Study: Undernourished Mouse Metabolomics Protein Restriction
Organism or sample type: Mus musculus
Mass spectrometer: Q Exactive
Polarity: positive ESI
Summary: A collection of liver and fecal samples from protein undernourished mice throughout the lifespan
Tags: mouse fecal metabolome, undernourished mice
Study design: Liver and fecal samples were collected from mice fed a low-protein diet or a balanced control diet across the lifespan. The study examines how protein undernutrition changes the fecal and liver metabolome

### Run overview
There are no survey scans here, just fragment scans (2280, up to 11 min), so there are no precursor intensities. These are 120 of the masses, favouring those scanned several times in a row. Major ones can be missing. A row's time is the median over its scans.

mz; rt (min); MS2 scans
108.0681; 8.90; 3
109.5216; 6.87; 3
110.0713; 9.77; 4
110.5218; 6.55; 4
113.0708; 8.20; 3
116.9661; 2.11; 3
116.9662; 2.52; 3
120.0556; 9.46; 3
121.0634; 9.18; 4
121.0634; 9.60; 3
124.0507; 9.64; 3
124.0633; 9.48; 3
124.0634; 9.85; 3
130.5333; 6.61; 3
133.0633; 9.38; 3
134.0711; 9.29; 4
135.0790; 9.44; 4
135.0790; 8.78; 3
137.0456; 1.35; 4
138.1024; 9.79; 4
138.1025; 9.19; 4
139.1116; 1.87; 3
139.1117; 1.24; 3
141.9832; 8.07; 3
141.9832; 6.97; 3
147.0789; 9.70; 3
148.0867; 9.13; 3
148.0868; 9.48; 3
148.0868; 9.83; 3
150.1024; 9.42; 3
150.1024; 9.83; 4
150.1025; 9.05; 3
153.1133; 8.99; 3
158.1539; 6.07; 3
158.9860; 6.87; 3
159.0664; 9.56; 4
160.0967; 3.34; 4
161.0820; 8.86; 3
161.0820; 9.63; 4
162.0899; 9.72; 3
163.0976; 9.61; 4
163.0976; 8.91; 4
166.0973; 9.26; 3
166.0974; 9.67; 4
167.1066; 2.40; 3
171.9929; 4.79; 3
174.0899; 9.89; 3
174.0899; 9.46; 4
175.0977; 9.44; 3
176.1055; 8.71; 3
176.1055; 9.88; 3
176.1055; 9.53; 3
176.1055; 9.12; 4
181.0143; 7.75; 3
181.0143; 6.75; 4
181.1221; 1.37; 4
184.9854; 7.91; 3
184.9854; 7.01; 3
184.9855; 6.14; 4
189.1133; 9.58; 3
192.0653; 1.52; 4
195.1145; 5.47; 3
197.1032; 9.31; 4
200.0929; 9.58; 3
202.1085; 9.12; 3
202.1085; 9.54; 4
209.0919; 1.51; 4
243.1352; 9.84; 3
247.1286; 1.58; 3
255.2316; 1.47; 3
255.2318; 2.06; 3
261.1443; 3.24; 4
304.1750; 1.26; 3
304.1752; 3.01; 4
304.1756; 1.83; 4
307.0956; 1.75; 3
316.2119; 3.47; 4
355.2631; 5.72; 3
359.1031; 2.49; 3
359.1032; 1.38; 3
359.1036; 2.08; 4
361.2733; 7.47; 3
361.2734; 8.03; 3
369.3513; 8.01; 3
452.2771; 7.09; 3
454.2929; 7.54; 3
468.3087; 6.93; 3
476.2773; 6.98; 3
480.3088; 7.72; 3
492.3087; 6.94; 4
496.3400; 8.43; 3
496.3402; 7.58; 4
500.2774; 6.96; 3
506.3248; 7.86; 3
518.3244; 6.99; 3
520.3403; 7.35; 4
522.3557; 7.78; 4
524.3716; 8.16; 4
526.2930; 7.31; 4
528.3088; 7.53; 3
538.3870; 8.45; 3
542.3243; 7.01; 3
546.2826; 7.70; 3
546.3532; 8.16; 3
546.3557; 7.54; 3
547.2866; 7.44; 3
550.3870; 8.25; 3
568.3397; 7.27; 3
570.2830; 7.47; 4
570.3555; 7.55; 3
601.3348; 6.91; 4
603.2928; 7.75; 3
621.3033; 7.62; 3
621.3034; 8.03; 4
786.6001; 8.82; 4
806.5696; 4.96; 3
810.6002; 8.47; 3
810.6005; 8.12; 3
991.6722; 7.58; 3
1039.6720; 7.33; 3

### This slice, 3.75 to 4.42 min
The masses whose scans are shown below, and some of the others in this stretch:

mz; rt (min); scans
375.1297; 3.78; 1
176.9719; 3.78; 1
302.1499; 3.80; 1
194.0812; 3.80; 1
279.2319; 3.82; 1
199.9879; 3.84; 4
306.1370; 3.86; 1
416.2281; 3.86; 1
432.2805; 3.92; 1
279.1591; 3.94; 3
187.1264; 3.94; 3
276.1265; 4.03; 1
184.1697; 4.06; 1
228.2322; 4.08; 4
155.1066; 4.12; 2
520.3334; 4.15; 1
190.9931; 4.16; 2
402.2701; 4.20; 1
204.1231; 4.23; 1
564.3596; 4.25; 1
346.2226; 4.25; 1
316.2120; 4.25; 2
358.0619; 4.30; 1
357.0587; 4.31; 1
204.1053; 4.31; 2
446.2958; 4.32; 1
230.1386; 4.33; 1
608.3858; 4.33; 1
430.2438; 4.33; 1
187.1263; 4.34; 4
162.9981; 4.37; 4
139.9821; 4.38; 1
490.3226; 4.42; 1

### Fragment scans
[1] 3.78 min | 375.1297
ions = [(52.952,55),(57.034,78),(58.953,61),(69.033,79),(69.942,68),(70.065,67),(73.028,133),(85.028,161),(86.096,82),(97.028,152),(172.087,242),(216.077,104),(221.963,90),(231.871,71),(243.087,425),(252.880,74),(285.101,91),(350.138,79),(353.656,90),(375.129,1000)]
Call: C17H19N4O6+; most likely C17H18N4O6 as [M+H]+. No structure assigned. Class: Pteridines and derivatives.
Peak formulas, by exact mass: 375.129 = C17H19N4O6+ (precursor) | 216.077 = C13H12O3+• | 172.087 = C10H10N3+ | 97.028 = C5H5O2+ | 86.096 = C5H12N+ | 85.028 = C4H5O2+ | 73.028 = C3H5O2+ | 70.065 = C4H8N+ | 69.033 = C4H5O+ | 57.034 = C3H5O+

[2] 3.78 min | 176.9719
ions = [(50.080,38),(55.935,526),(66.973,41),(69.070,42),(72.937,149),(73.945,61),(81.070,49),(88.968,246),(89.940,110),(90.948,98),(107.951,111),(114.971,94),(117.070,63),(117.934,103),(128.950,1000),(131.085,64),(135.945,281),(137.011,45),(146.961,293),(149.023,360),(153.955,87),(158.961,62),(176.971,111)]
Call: Likely inorganic or metal-containing ion.

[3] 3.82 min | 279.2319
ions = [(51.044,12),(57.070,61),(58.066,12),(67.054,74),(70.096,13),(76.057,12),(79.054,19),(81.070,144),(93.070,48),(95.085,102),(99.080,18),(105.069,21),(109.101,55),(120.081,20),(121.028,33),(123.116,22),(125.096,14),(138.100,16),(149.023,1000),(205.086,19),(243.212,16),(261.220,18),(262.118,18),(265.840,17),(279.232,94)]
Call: Composition C18H31O2+; not identified further. Some main peaks are unassigned, so the spectrum may be mixed.

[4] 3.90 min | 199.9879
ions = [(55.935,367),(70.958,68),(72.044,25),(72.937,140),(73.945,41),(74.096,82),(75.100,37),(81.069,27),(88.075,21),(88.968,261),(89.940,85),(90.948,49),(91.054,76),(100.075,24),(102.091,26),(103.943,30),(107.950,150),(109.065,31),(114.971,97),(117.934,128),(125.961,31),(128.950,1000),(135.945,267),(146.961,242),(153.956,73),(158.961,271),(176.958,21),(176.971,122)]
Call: Likely inorganic or metal-containing ion.

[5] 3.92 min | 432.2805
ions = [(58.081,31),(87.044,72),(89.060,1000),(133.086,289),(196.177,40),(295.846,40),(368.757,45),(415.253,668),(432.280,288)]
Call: [M+NH4]+ of C18H38O10, probably Nonaethylene glycol, OCCOCCOCCOCCOCCOCCOCCOCCOCCO. Class: Organooxygen compounds.
Candidates for C18H38O10 [M+NH4]+, with the chance of each: Nonaethylene glycol, OCCOCCOCCOCCOCCOCCOCCOCCOCCO, p=0.85 | not listed, p=0.15
Peak formulas, by exact mass: 432.280 = C18H42NO10+ (precursor) | 415.253 = C18H39O10+ (loss of NH3) | 133.086 = C6H13O3+ (piece *CCOCCOCCO) | 89.060 = C4H9O2+ (piece *CCOCCO) | 87.044 = C4H7O2+

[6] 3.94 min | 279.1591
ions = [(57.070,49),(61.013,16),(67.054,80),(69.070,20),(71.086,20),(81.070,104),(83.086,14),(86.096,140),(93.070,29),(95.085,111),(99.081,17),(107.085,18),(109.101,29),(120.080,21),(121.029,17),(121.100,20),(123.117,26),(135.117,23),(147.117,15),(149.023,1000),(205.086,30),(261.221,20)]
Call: Fragments with one fitting formula: 95.085 C7H11+, 86.096 C5H12N+, 81.070 C6H9+, 67.054 C5H7+.

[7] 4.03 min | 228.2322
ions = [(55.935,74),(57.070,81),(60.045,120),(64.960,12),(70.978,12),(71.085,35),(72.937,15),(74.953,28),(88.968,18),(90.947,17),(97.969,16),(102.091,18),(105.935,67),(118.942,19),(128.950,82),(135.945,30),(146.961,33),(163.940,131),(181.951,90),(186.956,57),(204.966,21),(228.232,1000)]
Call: Composition C14H30NO+; not identified further.

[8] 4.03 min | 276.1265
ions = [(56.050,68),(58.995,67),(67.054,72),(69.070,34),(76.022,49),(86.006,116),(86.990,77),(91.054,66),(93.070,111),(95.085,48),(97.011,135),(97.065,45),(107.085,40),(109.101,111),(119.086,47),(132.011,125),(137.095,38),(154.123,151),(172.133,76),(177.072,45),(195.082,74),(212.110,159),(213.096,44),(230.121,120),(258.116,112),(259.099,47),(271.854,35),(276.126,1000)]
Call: [M+H]+ of C12H21NO4S; best candidate, uncertain: 2-(7-carboxyheptyl)-1,3-thiazolidine-4-carboxylic acid, O=C(O)CCCCCCCC1NC(C(=O)O)CS1. Class: Carboxylic acids and derivatives.
Candidates for C12H21NO4S [M+H]+, with the chance of each: 2-(7-carboxyheptyl)-1,3-thiazolidine-4-carboxylic acid, O=C(O)CCCCCCCC1NC(C(=O)O)CS1, p=0.67 | not listed, p=0.33
Peak formulas, by exact mass: 276.126 = C12H22NO4S+ (precursor) | 259.099 = C12H19O4S+ (loss of NH3) | 258.116 = C12H20NO3S+ (loss of H2O) | 230.121 = C11H20NO2S+ (loss of CH2O2) | 212.110 = C11H18NOS+ (loss of CH2O2 + H2O) | 177.072 = C11H13S+ | 172.133 = C9H18NO2+ (loss of C3H4O2S) | 154.123 = C9H16NO+ (loss of C3H6O3S) | 137.095 = C9H13O+ (loss of C3H9NO3S) | 132.011 = C4H6NO2S+ (loss of C8H16O2) | 119.086 = C9H11+ | 109.101 = C8H13+ (loss of C4H9NO4S) | 107.085 = C8H11+ (loss of C4H11NO4S) | 97.065 = C6H9O+ (loss of C6H13NO3S) | 97.011 = C5H5S+ (loss of C7H17NO4) | 95.085 = C7H11+ (loss of C5H11NO4S) | 93.070 = C7H9+ (loss of C5H13NO4S) | 91.054 = C7H7+ | 86.990 = C3H3OS+ (loss of C9H19NO3) | 86.006 = C3H4NS+ (loss of C9H18O4) | 76.022 = C2H6NS+ | 69.070 = C5H9+ | 67.054 = C5H7+ | 58.995 = C2H3S+ | 56.050 = C3H6N+

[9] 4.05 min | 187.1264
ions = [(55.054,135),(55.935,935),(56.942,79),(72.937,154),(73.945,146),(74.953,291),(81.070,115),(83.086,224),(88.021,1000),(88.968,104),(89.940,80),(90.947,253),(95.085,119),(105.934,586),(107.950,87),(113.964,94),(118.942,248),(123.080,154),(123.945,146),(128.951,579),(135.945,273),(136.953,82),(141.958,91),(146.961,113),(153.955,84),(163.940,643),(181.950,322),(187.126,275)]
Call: Likely inorganic or metal-containing ion. A better scan would help confirm this.

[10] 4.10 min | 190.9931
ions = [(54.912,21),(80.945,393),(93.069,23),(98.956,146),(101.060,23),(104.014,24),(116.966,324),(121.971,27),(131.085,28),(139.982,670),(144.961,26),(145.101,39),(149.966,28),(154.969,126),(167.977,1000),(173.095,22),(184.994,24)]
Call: Likely inorganic or metal-containing ion.

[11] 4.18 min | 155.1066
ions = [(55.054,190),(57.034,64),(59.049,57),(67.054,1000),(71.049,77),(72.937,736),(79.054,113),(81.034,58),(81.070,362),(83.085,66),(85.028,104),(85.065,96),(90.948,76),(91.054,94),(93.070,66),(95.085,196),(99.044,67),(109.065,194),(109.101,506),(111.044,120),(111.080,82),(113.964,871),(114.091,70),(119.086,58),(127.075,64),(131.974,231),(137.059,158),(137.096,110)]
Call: C9H15O2+; most likely C9H14O2 as [M+H]+. No structure assigned.
Peak formulas, by exact mass: 137.096 = C9H13O+ (loss of H2O) | 127.075 = C7H11O2+ (loss of C2H4) | 119.086 = C9H11+ (loss of 2 H2O) | 111.080 = C7H11O+ (loss of C2H4O) | 111.044 = C6H7O2+ (loss of C3H8) | 109.101 = C8H13+ (loss of CH2O2) | 109.065 = C7H9O+ (loss of C2H6O) | 99.044 = C5H7O2+ (loss of C4H8) | 95.085 = C7H11+ (loss of C2H4O2) | 93.070 = C7H9+ (loss of C2H6O2) | 91.054 = C7H7+ | 85.065 = C5H9O+ (loss of C4H6O) | 85.028 = C4H5O2+ (loss of C5H10) | 83.085 = C6H11+ (loss of C3H4O2) | 81.070 = C6H9+ (loss of C3H6O2) | 81.034 = C5H5O+ (loss of C4H10O) | 79.054 = C6H7+ (loss of C3H8O2) | 71.049 = C4H7O+ (loss of C5H8O) | 67.054 = C5H7+ (loss of C4H8O2) | 59.049 = C3H7O+ (loss of C6H8O) | 57.034 = C3H5O+ (loss of C6H10O) | 55.054 = C4H7+ (loss of C5H8O2)

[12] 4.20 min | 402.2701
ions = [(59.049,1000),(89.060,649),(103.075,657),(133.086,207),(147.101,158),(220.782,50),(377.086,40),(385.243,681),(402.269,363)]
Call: [M+NH4]+ of C17H36O9; best candidate, uncertain: COCCOCCOCCOCCOCCOCCOCCOCCO. Class: Organooxygen compounds.
Candidates for C17H36O9 [M+NH4]+, with the chance of each: COCCOCCOCCOCCOCCOCCOCCOCCO, p=0.70 | not listed, p=0.30
Peak formulas, by exact mass: 402.269 = C17H40NO9+ (precursor) | 385.243 = C17H37O9+ (loss of NH3) | 147.101 = C7H15O3+ | 133.086 = C6H13O3+ | 103.075 = C5H11O2+ | 89.060 = C4H9O2+ | 59.049 = C3H7O+

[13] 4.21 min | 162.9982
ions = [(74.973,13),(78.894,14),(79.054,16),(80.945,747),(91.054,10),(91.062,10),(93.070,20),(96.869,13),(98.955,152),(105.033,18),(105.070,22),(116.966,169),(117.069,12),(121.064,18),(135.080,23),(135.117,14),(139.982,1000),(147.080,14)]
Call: Likely inorganic or metal-containing ion.

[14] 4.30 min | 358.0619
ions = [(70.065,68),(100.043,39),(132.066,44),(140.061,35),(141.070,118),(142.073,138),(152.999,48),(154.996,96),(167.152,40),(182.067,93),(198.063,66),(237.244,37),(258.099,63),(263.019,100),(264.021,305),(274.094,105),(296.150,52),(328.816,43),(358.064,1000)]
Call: Candidate ion formulas, none certain: C14H17ClN3O4S+ 0.08. Fragments with one fitting formula: 141.070 C11H9+, 70.065 C4H8N+.

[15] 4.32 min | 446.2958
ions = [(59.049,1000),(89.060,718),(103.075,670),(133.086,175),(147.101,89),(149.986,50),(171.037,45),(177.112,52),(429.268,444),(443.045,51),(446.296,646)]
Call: [M+NH4]+ of C19H40O10, probably nonaethylene glycol monomethyl ether, COCCOCCOCCOCCOCCOCCOCCOCCOCCO. Class: Organooxygen compounds.
Candidates for C19H40O10 [M+NH4]+, with the chance of each: nonaethylene glycol monomethyl ether, COCCOCCOCCOCCOCCOCCOCCOCCOCCO, p=0.73 | not listed, p=0.27
Peak formulas, by exact mass: 446.296 = C19H44NO10+ (precursor) | 429.268 = C19H41O10+ (loss of NH3) | 177.112 = C8H17O4+ | 147.101 = C7H15O3+ (piece *CCOCCOCCOC) | 133.086 = C6H13O3+ | 103.075 = C5H11O2+ (piece *CCOCCOC) | 89.060 = C4H9O2+ | 59.049 = C3H7O+

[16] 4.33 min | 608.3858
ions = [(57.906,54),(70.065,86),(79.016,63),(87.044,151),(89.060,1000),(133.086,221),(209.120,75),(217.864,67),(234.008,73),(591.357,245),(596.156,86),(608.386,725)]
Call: [M+NH4]+ of C26H54O14, probably HO-PEG13-OH, OCCOCCOCCOCCOCCOCCOCCOCCOCCOCCOCCOCCOCCO. Class: Organooxygen compounds.
Candidates for C26H54O14 [M+NH4]+, with the chance of each: HO-PEG13-OH, OCCOCCOCCOCCOCCOCCOCCOCCOCCOCCOCCOCCOCCO, p=0.74 | not listed, p=0.26
Peak formulas, by exact mass: 608.386 = C26H58NO14+ (precursor) | 591.357 = C26H55O14+ (loss of NH3) | 133.086 = C6H13O3+ (piece *CCOCCOCCO) | 89.060 = C4H9O2+ (piece *CCOCCO) | 87.044 = C4H7O2+

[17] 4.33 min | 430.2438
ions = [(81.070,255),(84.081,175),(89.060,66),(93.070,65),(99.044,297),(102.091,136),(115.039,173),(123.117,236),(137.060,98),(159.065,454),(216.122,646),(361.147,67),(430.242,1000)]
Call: [M+H]+ of C21H35NO8, probably COC(=O)CCC(=O)OCCN1C(C)(C)CC(OC(=O)CCC(=O)OC)CC1(C)C.
Candidates for C21H35NO8 [M+H]+, with the chance of each: COC(=O)CCC(=O)OCCN1C(C)(C)CC(OC(=O)CCC(=O)OC)CC1(C)C, p=0.75 | not listed, p=0.25
Peak formulas, by exact mass: 430.242 = C21H36NO8+ (precursor) | 216.122 = C10H18NO4+ | 159.065 = C7H11O4+ (piece *CCOC(=O)CCC(=O)OC) | 137.060 = C8H9O2+ | 123.117 = C9H15+ | 115.039 = C5H7O3+ (piece *C(=O)CCC(=O)OC) | 102.091 = C5H12NO+ | 99.044 = C5H7O2+ | 93.070 = C7H9+ | 89.060 = C4H9O2+ (piece *CCC(=O)OC) | 84.081 = C5H10N+ tetrahydropyridinium (piperidine type) | 81.070 = C6H9+

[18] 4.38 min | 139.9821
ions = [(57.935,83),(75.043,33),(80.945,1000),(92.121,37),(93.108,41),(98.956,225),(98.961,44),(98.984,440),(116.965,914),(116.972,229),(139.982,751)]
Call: Likely inorganic or metal-containing ion.

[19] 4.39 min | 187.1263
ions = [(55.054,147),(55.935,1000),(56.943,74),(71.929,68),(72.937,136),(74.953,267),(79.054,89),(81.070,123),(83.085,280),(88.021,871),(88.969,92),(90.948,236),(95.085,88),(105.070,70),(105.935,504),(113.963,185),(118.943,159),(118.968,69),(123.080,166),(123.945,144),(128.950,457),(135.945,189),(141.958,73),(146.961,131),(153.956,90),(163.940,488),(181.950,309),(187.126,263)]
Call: Likely inorganic or metal-containing ion. A better scan would help confirm this.

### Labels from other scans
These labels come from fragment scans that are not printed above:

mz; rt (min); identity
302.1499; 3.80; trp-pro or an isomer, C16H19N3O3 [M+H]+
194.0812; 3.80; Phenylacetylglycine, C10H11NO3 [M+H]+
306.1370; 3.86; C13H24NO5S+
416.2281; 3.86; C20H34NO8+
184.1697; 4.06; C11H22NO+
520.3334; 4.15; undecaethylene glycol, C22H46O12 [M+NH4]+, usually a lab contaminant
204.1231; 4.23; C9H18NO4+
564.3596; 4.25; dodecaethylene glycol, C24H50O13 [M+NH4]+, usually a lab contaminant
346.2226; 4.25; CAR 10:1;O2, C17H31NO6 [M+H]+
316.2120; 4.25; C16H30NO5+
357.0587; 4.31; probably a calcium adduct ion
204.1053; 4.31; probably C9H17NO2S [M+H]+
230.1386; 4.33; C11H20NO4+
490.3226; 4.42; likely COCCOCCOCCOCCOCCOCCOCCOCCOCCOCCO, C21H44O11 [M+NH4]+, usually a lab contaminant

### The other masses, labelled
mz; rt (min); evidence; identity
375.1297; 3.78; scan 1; probably C17H18N4O6 [M+H]+
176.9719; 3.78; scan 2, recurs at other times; probably an inorganic or metal-containing ion (perhaps background, or a peak's tail)
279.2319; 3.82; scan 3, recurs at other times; probably C18H31O2+ (the spectrum may be mixed) (perhaps background, or a peak's tail)
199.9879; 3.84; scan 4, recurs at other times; probably an inorganic or metal-containing ion (perhaps background, or a peak's tail)
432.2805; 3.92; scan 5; likely Nonaethylene glycol, C18H38O10 [M+NH4]+, usually a lab contaminant
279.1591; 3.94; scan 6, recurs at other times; unknown (perhaps background, or a peak's tail)
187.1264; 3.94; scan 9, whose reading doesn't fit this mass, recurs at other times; unknown (perhaps background, or a peak's tail)
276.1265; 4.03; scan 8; tentatively 2-(7-carboxyheptyl)-1,3-thiazolidine-4-carboxylic acid, C12H21NO4S [M+H]+
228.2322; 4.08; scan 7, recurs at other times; probably C14H30NO+ (perhaps background, or a peak's tail)
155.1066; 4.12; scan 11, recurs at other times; probably C9H14O2 [M+H]+ (perhaps background, or a peak's tail)
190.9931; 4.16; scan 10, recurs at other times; probably an inorganic or metal-containing ion (perhaps background, or a peak's tail)
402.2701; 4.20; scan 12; tentatively COCCOCCOCCOCCOCCOCCOCCOCCO, C17H36O9 [M+NH4]+, usually a lab contaminant
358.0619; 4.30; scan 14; unknown
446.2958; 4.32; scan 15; likely nonaethylene glycol monomethyl ether, C19H40O10 [M+NH4]+, usually a lab contaminant
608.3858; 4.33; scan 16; likely HO-PEG13-OH, C26H54O14 [M+NH4]+, usually a lab contaminant
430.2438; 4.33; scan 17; likely COC(=O)CCC(=O)OCCN1C(C)(C)CC(OC(=O)CCC(=O)OC)CC1(C)C, C21H35NO8 [M+H]+, usually a lab contaminant
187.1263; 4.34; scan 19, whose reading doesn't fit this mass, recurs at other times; unknown (perhaps background, or a peak's tail)
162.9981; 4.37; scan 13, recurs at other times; probably an inorganic or metal-containing ion (perhaps background, or a peak's tail)
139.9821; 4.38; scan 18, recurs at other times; probably an inorganic or metal-containing ion (perhaps background, or a peak's tail)